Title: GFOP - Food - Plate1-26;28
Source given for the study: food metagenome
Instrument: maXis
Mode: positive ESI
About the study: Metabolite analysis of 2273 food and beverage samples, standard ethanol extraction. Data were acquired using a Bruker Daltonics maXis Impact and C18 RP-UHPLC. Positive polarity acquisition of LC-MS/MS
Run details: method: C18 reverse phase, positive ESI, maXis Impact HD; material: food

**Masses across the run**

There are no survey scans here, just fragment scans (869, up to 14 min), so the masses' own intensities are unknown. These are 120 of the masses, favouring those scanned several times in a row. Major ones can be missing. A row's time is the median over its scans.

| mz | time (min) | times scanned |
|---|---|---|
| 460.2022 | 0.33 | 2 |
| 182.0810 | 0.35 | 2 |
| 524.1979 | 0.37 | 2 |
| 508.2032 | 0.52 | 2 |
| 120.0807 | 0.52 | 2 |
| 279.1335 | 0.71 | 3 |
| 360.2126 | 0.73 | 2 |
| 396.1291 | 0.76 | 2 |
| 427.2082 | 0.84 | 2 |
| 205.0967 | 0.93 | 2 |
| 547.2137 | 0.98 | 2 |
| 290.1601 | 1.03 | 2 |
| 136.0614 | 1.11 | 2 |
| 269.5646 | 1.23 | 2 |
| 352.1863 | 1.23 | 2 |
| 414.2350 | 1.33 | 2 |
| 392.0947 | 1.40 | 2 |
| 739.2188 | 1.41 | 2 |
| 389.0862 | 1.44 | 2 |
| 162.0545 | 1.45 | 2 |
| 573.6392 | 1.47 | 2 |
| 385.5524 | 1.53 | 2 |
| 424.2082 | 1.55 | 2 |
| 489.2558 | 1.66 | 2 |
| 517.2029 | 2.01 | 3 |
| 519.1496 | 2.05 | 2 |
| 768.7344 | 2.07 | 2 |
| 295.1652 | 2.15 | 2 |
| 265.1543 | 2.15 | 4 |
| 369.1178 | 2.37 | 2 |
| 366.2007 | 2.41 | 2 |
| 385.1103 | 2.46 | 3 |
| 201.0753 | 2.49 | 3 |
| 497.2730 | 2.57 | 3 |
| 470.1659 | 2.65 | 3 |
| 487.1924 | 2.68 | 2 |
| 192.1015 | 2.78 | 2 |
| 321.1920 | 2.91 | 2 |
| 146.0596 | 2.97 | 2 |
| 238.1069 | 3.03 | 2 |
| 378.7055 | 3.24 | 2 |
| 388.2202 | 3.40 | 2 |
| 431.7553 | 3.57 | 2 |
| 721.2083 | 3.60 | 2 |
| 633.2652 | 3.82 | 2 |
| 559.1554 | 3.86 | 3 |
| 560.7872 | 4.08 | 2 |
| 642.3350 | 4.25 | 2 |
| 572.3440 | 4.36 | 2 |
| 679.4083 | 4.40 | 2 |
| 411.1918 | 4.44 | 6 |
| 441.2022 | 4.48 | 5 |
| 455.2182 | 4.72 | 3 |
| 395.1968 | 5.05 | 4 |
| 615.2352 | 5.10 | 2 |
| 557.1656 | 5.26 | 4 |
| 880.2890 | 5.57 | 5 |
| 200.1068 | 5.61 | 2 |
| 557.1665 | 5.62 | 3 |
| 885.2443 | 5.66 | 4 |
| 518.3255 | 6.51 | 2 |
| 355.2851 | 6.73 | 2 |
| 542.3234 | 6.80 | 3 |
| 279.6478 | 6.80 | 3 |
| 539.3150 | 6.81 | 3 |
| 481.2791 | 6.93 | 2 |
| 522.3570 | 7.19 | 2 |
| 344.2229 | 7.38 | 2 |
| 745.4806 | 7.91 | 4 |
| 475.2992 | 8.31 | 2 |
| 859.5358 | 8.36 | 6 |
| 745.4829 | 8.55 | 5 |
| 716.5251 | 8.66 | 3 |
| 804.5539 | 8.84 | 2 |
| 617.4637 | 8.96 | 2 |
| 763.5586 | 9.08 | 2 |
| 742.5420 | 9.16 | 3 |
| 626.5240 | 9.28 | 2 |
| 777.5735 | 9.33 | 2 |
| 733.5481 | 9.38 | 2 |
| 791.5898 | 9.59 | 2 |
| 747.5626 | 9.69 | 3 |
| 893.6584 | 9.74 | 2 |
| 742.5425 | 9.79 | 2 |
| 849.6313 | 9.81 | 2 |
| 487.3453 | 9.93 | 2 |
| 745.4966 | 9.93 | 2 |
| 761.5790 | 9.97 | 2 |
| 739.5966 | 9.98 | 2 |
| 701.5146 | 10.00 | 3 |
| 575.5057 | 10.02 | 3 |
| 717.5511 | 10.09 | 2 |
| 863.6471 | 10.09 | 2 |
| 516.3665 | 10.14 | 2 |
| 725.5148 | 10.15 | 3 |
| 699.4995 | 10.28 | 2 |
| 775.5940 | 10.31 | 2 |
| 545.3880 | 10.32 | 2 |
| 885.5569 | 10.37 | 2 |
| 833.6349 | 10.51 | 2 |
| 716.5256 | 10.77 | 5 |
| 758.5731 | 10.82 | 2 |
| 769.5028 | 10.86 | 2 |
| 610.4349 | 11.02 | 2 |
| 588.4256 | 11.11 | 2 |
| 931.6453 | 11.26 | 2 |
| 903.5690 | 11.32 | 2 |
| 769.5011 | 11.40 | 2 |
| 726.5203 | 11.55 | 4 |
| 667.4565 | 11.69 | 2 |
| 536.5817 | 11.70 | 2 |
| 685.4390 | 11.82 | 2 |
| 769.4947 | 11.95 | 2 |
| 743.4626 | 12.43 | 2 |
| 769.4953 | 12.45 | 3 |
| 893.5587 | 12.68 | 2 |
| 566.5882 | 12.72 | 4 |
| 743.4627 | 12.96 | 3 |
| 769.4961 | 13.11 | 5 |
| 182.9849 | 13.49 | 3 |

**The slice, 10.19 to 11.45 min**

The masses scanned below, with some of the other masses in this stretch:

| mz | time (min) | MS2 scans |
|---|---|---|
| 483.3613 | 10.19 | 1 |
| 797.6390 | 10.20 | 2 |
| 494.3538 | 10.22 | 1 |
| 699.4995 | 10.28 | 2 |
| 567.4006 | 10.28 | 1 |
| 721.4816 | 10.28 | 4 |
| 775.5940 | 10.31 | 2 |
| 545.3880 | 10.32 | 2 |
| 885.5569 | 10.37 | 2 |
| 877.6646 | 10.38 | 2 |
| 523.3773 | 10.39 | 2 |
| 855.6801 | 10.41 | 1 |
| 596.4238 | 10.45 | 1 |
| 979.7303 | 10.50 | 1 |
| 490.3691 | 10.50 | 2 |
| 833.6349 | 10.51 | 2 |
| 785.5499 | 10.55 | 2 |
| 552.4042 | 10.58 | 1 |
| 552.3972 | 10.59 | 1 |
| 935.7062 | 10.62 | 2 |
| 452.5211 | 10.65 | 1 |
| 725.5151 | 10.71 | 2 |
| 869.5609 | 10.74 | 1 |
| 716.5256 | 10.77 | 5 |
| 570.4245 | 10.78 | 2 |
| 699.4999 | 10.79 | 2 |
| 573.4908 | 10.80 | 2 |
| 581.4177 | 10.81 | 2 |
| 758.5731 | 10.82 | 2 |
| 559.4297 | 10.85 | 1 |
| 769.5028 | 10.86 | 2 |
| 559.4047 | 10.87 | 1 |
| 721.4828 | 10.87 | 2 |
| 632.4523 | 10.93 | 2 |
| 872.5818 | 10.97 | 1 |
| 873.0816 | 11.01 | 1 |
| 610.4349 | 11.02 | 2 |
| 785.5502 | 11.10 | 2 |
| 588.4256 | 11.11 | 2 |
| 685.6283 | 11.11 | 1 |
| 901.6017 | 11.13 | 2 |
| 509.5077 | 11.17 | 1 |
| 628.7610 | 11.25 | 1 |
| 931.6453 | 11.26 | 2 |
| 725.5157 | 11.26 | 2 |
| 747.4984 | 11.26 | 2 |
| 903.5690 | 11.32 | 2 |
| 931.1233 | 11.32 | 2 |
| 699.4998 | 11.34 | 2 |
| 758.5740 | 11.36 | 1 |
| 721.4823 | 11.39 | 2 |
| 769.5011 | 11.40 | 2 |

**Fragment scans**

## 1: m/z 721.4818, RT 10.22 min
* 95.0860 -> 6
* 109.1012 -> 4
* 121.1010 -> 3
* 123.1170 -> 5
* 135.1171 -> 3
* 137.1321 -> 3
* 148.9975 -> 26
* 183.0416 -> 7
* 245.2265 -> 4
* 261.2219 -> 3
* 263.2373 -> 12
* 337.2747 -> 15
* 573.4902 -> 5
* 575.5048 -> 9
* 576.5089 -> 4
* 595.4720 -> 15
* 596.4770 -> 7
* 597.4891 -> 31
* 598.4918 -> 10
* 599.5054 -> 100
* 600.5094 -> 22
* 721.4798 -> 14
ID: Best ion formula, uncertain: C39H71NaO8P+.

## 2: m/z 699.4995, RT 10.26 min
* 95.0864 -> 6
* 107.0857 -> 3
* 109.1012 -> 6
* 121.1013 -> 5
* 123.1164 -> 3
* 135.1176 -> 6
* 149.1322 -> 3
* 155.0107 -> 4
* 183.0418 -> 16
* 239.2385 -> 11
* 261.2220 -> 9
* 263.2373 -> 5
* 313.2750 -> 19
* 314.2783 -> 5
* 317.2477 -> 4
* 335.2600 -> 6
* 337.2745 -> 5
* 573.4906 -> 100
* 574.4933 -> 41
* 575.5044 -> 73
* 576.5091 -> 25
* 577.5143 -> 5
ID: [M+H]+ of C39H71O8P; a weak lead is CCC=CCC=CCC=CCCCCCCCC(=O)OC(COC(=O)CCCCCCCCCCCCCCC)COP(=O)(O)OCC or something close to it.
Annotated peaks: m/z 95.0864 C7H11+ | m/z 109.1012 C8H13+ | m/z 121.1013 C9H13+ | m/z 135.1176 C10H15+ | m/z 183.0418 C5H12O5P+ | m/z 261.2220 C18H29O+ | m/z 263.2373 C18H31O+ | m/z 313.2750 C19H37O3+ | m/z 317.2477 C21H33O2+ | m/z 335.2600 C21H35O3+ | m/z 337.2745 C21H37O3+ | m/z 573.4906 C37H65O4+ | m/z 575.5044 C37H67O4+

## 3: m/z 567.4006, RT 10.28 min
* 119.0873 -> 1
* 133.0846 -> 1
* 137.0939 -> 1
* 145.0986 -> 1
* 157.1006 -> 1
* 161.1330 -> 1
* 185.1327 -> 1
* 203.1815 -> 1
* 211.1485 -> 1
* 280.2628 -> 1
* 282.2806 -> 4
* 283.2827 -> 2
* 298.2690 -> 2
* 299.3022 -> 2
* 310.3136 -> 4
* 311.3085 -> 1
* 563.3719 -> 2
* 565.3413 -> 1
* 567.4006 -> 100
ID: By mass alone: 161.1330 C12H17+, 157.1006 C12H13+. Formula: undetermined. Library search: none.

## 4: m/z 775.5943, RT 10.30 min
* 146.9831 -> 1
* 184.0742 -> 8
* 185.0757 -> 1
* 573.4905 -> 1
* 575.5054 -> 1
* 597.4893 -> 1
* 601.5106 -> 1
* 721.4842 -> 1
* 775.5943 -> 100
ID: Best ion formula, uncertain: C42H84N2O8P+.
Annotated peaks: m/z 146.9831 C4H4O4P+ | m/z 597.4893 C39H65O4+ | m/z 775.5943 C42H84N2O8P+ (precursor)

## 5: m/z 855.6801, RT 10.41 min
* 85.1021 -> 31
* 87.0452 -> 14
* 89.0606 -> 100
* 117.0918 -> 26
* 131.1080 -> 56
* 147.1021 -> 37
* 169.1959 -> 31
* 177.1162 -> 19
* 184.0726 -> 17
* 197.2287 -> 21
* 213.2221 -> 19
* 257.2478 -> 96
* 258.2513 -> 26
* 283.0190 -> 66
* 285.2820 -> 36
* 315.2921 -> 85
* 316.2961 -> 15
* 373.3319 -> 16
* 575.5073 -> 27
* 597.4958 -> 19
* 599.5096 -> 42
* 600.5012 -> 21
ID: By mass alone: 169.1959 C12H25+, 147.1021 C7H15O3+, 117.0918 C6H13O2+, 89.0606 C4H9O2+, 85.1021 C6H13+. Commonly read as 89.0606 (polyethylene glycol unit), though other structures fit. Formula: undetermined. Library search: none.

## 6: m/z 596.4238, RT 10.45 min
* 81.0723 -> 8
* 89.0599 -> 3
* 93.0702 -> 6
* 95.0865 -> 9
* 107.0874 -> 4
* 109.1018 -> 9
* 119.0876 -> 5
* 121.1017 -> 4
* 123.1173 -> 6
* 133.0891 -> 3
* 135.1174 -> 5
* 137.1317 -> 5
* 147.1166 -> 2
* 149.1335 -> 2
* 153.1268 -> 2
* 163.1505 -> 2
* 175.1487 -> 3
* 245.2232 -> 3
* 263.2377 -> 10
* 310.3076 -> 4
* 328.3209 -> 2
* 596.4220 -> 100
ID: By mass alone: 147.1166 C11H15+, 137.1317 C10H17+, 135.1174 C10H15+, 123.1173 C9H15+, 121.1017 C9H13+, 109.1018 C8H13+, 95.0865 C7H11+, 93.0702 C7H9+, 89.0599 C4H9O2+. Commonly read as 89.0599 (polyethylene glycol unit), though other structures fit. Formula: undetermined. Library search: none.

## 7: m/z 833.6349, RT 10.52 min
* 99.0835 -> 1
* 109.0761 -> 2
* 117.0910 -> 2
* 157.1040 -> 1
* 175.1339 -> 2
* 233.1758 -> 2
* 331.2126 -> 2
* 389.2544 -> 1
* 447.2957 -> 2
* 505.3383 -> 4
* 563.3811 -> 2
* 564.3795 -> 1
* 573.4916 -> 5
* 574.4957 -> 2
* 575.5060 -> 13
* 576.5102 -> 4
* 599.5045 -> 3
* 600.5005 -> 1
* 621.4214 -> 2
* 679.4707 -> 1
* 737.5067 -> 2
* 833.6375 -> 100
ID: By mass alone: 109.0761 C6H9N2+. Formula: undetermined. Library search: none.

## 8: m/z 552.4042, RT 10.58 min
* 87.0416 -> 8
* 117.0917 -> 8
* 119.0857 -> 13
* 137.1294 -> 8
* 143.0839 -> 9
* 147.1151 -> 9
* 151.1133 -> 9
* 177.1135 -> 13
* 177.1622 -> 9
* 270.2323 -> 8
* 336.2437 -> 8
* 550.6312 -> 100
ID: By mass alone: 119.0857 C9H11+, 117.0917 C6H13O2+. Formula: undetermined. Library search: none.

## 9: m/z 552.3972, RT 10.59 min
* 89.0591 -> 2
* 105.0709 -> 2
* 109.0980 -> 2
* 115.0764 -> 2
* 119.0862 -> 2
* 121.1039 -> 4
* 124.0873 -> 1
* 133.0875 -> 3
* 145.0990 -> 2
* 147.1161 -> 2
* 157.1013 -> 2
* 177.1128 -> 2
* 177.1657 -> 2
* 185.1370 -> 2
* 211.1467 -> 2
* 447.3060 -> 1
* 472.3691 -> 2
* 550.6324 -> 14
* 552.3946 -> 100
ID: By mass alone: 157.1013 C12H13+, 147.1161 C11H15+, 119.0862 C9H11+, 115.0764 C6H11O2+, 89.0591 C4H9O2+. Formula: undetermined. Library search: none.

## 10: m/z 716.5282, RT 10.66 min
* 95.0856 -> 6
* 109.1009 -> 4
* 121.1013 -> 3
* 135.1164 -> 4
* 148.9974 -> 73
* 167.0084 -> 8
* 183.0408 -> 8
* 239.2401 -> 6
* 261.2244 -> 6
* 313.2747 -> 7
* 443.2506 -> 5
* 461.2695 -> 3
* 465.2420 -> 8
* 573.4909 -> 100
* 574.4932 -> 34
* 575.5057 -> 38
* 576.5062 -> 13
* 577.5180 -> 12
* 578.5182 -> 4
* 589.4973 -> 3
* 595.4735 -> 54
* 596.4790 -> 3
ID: Best ion formula, uncertain: C39H75NO8P+.
Annotated peaks: m/z 95.0856 C7H11+ | m/z 109.1009 C8H13+ | m/z 183.0408 C5H12O5P+ | m/z 313.2747 C19H37O3+ | m/z 573.4909 C37H65O4+ | m/z 575.5057 C37H67O4+ | m/z 577.5180 C37H69O4+ | m/z 595.4735 C35H66NO4P+•

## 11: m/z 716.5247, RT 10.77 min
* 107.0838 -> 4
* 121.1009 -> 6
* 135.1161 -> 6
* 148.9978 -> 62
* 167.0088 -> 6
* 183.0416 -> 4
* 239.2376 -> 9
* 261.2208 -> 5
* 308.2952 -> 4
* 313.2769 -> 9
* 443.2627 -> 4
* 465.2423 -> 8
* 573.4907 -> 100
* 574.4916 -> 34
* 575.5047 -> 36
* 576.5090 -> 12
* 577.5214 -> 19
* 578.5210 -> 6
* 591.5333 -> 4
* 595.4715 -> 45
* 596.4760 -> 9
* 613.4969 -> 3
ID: PE 34:2, C39H74NO8P, [M+H]+; phosphatidylethanolamine by its class-specific fragments.
Annotated peaks: m/z 121.1009 C9H13+ | m/z 135.1161 C10H15+ | m/z 183.0416 C5H12O5P+ | m/z 239.2376 C16H31O+ | m/z 261.2208 C18H29O+ | m/z 573.4907 C37H65O4+ | m/z 575.5047 C37H67O4+ | m/z 577.5214 C37H69O4+

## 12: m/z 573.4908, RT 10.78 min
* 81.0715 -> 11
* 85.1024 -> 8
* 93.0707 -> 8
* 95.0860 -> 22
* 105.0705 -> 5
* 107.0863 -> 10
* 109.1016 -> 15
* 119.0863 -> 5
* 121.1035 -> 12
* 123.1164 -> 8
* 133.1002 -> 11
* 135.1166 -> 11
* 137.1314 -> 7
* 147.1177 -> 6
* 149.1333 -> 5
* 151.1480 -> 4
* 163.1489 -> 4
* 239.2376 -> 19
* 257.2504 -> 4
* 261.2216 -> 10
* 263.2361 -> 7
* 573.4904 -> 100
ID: By mass alone: 163.1489 C12H19+, 151.1480 C11H19+, 149.1333 C11H17+, 147.1177 C11H15+, 135.1166 C10H15+, 123.1164 C9H15+, 119.0863 C9H11+, 109.1016 C8H13+, 107.0863 C8H11+, 105.0705 C8H9+, 95.0860 C7H11+, 93.0707 C7H9+. Formula candidates: C37H65O4+, score 0.27. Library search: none.

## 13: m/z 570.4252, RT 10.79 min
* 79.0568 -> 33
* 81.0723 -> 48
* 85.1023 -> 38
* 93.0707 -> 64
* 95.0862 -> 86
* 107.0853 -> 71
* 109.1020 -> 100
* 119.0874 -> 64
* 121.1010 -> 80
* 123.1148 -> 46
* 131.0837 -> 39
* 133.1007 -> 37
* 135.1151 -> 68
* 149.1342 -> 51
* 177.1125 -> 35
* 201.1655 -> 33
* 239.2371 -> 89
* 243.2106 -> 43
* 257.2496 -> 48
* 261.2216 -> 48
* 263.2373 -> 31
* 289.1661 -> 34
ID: By mass alone: 133.1007 C10H13+, 121.1010 C9H13+, 109.1020 C8H13+, 107.0853 C8H11+, 95.0862 C7H11+, 93.0707 C7H9+. Formula: undetermined. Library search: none.

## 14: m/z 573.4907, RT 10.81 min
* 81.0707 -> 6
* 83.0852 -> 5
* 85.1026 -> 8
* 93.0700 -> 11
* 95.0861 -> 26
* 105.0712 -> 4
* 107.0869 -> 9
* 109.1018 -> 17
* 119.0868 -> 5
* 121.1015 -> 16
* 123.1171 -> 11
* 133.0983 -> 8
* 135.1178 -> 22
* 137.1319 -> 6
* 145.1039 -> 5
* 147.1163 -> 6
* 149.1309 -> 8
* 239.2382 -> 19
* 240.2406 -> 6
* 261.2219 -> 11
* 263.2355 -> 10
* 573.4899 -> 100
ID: By mass alone: 147.1163 C11H15+, 137.1319 C10H17+, 123.1171 C9H15+, 121.1015 C9H13+, 109.1018 C8H13+, 95.0861 C7H11+, 93.0700 C7H9+, 83.0852 C6H11+, 81.0707 C6H9+. Formula: undetermined. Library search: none.

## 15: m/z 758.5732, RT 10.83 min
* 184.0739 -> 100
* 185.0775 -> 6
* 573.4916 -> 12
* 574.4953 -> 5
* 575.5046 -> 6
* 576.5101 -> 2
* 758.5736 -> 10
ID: PC 34:2, C42H80NO8P, [M+H]+; phosphatidylcholine by its class-specific fragments. Sum composition; the individual chains are not resolved.
Annotated peaks: m/z 184.0739 C5H15NO4P+ | m/z 575.5046 C37H67O4+ | m/z 758.5736 C42H81NO8P+ (precursor)

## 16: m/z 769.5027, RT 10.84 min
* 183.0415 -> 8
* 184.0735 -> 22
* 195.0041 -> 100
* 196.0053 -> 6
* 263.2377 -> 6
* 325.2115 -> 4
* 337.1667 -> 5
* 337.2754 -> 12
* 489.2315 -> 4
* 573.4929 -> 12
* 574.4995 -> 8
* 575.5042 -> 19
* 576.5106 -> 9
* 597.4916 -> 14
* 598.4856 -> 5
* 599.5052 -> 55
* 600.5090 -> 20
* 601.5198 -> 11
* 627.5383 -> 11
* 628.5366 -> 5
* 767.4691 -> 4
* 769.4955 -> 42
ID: Best ion formula, uncertain: C40H75NaO10P+.
Annotated peaks: m/z 263.2377 C18H31O+ | m/z 337.2754 C21H37O3+ | m/z 599.5052 C39H67O4+ | m/z 769.4955 C40H75NaO10P+ (precursor)

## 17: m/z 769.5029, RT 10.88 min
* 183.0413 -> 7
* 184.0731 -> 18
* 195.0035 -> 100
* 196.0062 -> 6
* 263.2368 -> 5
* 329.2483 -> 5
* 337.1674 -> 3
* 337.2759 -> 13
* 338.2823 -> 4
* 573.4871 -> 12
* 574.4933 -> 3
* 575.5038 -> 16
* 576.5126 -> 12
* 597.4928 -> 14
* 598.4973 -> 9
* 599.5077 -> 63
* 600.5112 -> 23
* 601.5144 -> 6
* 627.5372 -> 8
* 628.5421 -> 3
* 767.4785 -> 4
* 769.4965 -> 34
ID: Best ion formula, uncertain: C40H75NaO10P+.
Annotated peaks: m/z 195.0035 C3H9NaO6P+ | m/z 263.2368 C18H31O+ | m/z 329.2483 C22H33O2+ | m/z 576.5126 C37H68O4+• | m/z 769.4965 C40H75NaO10P+ (precursor)

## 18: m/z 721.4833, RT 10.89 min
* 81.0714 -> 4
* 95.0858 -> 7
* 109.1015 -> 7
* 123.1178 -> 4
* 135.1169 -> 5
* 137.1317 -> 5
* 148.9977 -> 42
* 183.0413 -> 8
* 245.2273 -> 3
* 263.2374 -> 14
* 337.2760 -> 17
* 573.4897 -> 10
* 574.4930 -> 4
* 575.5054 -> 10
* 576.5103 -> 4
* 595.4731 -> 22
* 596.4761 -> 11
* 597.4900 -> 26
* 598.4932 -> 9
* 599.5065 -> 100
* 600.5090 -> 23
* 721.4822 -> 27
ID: Best ion formula, uncertain: C39H71NaO8P+.

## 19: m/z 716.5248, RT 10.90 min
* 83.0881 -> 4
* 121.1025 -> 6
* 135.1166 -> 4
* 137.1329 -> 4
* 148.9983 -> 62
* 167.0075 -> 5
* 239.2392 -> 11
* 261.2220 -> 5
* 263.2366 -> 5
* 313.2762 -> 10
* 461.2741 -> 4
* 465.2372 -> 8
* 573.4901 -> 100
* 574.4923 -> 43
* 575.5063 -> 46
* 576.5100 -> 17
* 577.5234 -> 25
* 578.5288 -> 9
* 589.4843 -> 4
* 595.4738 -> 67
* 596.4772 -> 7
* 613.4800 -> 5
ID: Level 3: PE 34:2 | C39H74NO8P | [M+H]+.
Annotated peaks: m/z 137.1329 C10H17+ | m/z 261.2220 C18H29O+ | m/z 263.2366 C18H31O+ | m/z 573.4901 C37H65O4+ | m/z 575.5063 C37H67O4+ | m/z 595.4738 C35H66NO4P+•

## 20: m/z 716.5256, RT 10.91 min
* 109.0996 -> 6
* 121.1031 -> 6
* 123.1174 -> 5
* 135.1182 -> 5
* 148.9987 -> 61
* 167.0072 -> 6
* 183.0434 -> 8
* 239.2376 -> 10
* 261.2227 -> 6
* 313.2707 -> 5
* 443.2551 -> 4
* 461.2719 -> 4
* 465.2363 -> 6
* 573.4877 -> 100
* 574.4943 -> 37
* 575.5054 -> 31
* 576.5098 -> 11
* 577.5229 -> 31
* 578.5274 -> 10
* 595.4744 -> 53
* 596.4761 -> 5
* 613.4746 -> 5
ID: Fragments are those of a phosphatidylethanolamine. Mass fits PE 34:2, C39H74NO8P, as [M+H]+. Only the total of carbons and double bonds is known.
Annotated peaks: m/z 123.1174 C9H15+ | m/z 148.9987 C4H6O4P+ | m/z 183.0434 C12H7O2+ | m/z 239.2376 C16H31O+ | m/z 261.2227 C18H29O+ | m/z 443.2551 C23H40O6P+ | m/z 573.4877 C37H65O4+ | m/z 574.4943 C33H69NO4P+ | m/z 575.5054 C37H67O4+ | m/z 595.4744 C35H66NO4P+•

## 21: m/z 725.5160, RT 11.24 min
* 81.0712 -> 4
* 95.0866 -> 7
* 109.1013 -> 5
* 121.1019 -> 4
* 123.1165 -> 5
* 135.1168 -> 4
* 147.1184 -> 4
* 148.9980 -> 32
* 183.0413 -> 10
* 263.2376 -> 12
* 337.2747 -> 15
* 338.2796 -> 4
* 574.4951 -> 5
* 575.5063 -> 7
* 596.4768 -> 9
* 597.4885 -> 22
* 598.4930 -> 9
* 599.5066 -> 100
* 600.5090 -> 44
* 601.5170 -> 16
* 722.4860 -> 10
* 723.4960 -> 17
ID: Ion C41H74O8P+, likely [M+H]+ of C41H73O8P; structure open.
Annotated peaks: m/z 109.1013 C8H13+ | m/z 121.1019 C9H13+ | m/z 123.1165 C9H15+ | m/z 183.0413 C5H12O5P+ | m/z 263.2376 C18H31O+ | m/z 337.2747 C21H37O3+ | m/z 575.5063 C37H67O4+ | m/z 599.5066 C39H67O4+ | m/z 601.5170 C39H69O4+

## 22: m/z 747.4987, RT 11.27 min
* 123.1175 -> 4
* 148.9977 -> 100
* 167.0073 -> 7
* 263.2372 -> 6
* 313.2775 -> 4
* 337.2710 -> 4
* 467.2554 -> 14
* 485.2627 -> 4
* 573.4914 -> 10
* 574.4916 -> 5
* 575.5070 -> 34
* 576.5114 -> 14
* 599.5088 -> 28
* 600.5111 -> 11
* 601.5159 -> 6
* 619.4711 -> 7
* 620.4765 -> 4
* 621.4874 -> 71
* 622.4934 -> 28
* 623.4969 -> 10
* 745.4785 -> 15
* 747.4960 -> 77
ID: [M+Na]+ of C41H73O8P; a weak lead is CCCCCC=CCC=CCCCCCCCC(=O)OCC(COP(=O)(O)OCC)OC(=O)CCCCCCCC=CCC=CCCCCC or something close to it.
Annotated peaks: m/z 148.9977 C2H7NaO4P+ | m/z 167.0073 C2H9NaO5P+ | m/z 263.2372 C18H31O+ | m/z 747.4960 C41H73NaO8P+ (precursor)

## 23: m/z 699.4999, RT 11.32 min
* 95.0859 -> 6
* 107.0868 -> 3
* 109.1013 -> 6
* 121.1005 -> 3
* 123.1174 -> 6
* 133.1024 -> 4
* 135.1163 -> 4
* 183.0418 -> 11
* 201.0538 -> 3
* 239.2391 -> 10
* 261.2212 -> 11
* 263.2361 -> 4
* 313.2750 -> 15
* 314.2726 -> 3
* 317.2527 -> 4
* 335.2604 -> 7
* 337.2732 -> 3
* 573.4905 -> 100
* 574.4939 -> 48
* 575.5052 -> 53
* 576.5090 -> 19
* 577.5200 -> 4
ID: [M+H]+ of C39H71O8P; a weak lead is CCC=CCC=CCC=CCCCCCCCC(=O)OC(COC(=O)CCCCCCCCCCCCCCC)COP(=O)(O)OCC or something close to it.
Annotated peaks: m/z 95.0859 C7H11+ | m/z 109.1013 C8H13+ | m/z 123.1174 C9H15+ | m/z 135.1163 C10H15+ | m/z 183.0418 C5H12O5P+ | m/z 261.2212 C18H29O+ | m/z 313.2750 C19H37O3+ | m/z 573.4905 C37H65O4+ | m/z 575.5052 C37H67O4+

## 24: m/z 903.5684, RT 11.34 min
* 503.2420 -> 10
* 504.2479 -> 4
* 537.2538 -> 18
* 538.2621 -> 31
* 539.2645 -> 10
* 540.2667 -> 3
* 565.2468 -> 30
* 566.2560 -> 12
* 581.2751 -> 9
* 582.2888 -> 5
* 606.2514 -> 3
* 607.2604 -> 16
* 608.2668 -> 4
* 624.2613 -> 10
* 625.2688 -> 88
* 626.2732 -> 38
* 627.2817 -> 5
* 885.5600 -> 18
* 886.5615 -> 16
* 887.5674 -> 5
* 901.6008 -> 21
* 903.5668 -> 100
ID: [M+H]+ of C55H74N4O7; a weak lead is C=Cc1c(C)c2cc3nc(c4c5nc(cc6[nH]c(cc1[nH]2)c(C)c6CC)C(C)=C5C(=O)OC4(O)C(=O)OC)C(CCC(=O)OCC=C(C)CCCC(C)CCCC(C)CCCC(C)C)C3C or something close to it. This scan alone may not settle the call.
Annotated peaks: m/z 537.2538 C34H35NO5+• | m/z 538.2621 C37H34N2O2+• | m/z 565.2468 C33H33N4O5+ | m/z 566.2560 C35H36NO6+ | m/z 581.2751 C34H37N4O5+ | m/z 608.2668 C37H38NO7+ | m/z 624.2613 C35H36N4O7+• | m/z 625.2688 C35H37N4O7+ | m/z 627.2817 C35H39N4O7+ | m/z 886.5615 C55H74N4O6+• | m/z 903.5668 C55H75N4O7+ (precursor)

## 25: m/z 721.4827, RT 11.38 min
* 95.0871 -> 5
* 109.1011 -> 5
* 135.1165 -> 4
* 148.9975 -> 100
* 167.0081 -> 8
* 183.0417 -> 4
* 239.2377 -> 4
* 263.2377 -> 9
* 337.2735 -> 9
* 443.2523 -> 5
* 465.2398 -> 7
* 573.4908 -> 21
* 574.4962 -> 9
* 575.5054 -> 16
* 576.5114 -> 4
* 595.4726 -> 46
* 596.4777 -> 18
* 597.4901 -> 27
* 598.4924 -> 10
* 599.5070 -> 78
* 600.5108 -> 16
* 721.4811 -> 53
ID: [M+Na]+ of C39H71O8P: CCC=CCC=CCC=CCCCCCCCC(=O)OC(COC(=O)CCCCCCCCCCCCCCC)COP(=O)(O)OCC, or an isomer much like it.
Annotated peaks: m/z 109.1011 C8H13+ | m/z 135.1165 C10H15+ | m/z 148.9975 C2H7NaO4P+ | m/z 167.0081 C2H9NaO5P+ | m/z 239.2377 C16H31O+ | m/z 263.2377 C18H31O+ | m/z 337.2735 C21H37O3+ | m/z 465.2398 C23H39NaO6P+ | m/z 573.4908 C37H65O4+ | m/z 575.5054 C37H67O4+ | m/z 721.4811 C39H71NaO8P+ (precursor)
Structure candidates for C39H71O8P [M+Na]+, most likely first: CCC=CCC=CCC=CCCCCCCCC(=O)OC(COC(=O)CCCCCCCCCCCCCCC)COP(=O)(O)OCC 0.37 | CCCC=CCC=CCCCCCCCC(=O)OC(COC(=O)CCCCCCCC=CCCCCCCCC)COP(=O)(O)OCC 0.04 | CCC=CCC=CCC=CCCCCCCCCCC(=O)OC(COC(=O)CCCCCCCCCCCCC)COP(=O)(O)OCC 0.03 | none of these 0.56

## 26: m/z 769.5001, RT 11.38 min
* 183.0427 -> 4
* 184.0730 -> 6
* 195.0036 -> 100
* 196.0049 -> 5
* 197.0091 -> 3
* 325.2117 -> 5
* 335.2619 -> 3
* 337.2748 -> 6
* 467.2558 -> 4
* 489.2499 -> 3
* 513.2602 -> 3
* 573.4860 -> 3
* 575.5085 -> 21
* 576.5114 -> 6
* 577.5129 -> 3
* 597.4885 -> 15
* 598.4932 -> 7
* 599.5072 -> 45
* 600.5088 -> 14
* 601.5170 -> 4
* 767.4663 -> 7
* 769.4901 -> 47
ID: Best ion formula, uncertain: C40H75NaO10P+.
Annotated peaks: m/z 337.2748 C21H37O3+ | m/z 467.2558 C23H41NaO6P+ | m/z 769.4901 C40H75NaO10P+ (precursor)

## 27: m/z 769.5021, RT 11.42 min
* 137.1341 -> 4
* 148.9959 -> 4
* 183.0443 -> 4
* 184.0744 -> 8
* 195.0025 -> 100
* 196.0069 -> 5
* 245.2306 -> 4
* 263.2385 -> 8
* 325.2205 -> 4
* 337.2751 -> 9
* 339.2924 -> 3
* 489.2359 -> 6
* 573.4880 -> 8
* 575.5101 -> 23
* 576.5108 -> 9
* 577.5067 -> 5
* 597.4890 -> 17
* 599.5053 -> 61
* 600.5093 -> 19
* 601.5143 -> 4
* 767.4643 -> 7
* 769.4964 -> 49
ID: Best ion formula, uncertain: C40H75NaO10P+.
Annotated peaks: m/z 183.0443 C12H7O2+ | m/z 195.0025 C3H9NaO6P+ | m/z 263.2385 C18H31O+ | m/z 337.2751 C21H37O3+ | m/z 597.4890 C39H65O4+ | m/z 599.5053 C39H67O4+ | m/z 769.4964 C40H75NaO10P+ (precursor)

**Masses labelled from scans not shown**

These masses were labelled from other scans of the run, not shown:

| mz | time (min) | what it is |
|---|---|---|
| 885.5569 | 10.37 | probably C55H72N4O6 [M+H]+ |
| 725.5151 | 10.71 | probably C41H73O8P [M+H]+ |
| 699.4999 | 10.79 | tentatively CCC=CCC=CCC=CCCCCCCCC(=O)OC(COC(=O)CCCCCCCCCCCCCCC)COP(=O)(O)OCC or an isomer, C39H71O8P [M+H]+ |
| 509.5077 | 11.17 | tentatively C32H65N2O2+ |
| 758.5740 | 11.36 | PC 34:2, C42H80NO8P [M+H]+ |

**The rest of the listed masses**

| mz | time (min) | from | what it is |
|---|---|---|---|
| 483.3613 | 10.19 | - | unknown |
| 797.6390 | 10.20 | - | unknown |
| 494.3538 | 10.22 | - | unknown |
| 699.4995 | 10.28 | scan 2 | tentatively CCC=CCC=CCC=CCCCCCCCC(=O)OC(COC(=O)CCCCCCCCCCCCCCC)COP(=O)(O)OCC or an isomer, C39H71O8P [M+H]+ |
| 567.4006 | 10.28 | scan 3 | unknown |
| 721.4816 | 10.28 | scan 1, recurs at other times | tentatively C39H71NaO8P+ (perhaps background, or a peak's tail) |
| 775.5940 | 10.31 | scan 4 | tentatively C42H84N2O8P+ |
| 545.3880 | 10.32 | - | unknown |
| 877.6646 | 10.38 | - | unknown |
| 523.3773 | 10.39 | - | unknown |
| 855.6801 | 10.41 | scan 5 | unknown |
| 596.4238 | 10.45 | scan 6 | unknown |
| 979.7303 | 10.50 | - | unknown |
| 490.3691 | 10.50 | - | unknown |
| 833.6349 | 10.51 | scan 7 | unknown |
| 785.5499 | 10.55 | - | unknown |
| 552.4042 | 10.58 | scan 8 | unknown |
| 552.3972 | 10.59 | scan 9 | unknown |
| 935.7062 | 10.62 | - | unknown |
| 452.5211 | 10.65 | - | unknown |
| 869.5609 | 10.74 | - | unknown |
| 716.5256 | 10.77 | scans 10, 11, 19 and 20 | PE 34:2, C39H74NO8P [M+H]+ |
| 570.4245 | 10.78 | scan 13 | unknown |
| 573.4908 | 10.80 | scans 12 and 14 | unknown |
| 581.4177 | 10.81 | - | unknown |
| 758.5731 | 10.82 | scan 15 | PC 34:2, C42H80NO8P [M+H]+ |
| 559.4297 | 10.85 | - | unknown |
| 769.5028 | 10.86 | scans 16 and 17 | tentatively C40H75NaO10P+ |
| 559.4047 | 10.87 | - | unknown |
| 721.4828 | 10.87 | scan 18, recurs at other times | tentatively C39H71NaO8P+ (perhaps background, or a peak's tail) |
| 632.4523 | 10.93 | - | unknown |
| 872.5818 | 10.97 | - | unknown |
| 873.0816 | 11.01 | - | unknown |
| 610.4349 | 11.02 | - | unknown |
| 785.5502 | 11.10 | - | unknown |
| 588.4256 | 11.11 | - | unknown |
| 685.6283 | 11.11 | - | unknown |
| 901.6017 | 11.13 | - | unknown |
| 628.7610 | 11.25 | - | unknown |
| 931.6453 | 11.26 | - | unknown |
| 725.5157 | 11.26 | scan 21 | probably C41H73O8P [M+H]+ |
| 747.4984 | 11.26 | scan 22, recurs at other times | tentatively CCCCCC=CCC=CCCCCCCCC(=O)OCC(COP(=O)(O)OCC)OC(=O)CCCCCCCC=CCC=CCCCCC or an isomer, C41H73O8P [M+Na]+ (perhaps background, or a peak's tail) |
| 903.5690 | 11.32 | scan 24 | tentatively C=Cc1c(C)c2cc3nc(c4c5nc(cc6[nH]c(cc1[nH]2)c(C)c6CC)C(C)=C5C(=O)OC4(O)C(=O)OC)C(CCC(=O)OCC=C(C)CCCC(C)CCCC(C)CCCC(C)C)C3C or an isomer, C55H74N4O7 [M+H]+ |
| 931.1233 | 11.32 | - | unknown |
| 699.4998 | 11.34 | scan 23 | tentatively CCC=CCC=CCC=CCCCCCCCC(=O)OC(COC(=O)CCCCCCCCCCCCCCC)COP(=O)(O)OCC or an isomer, C39H71O8P [M+H]+ |
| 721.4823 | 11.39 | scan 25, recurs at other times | CCC=CCC=CCC=CCCCCCCCC(=O)OC(COC(=O)CCCCCCCCCCCCCCC)COP(=O)(O)OCC or an isomer, C39H71O8P [M+Na]+ (perhaps background, or a peak's tail) |
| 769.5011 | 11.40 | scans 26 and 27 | tentatively C40H75NaO10P+ |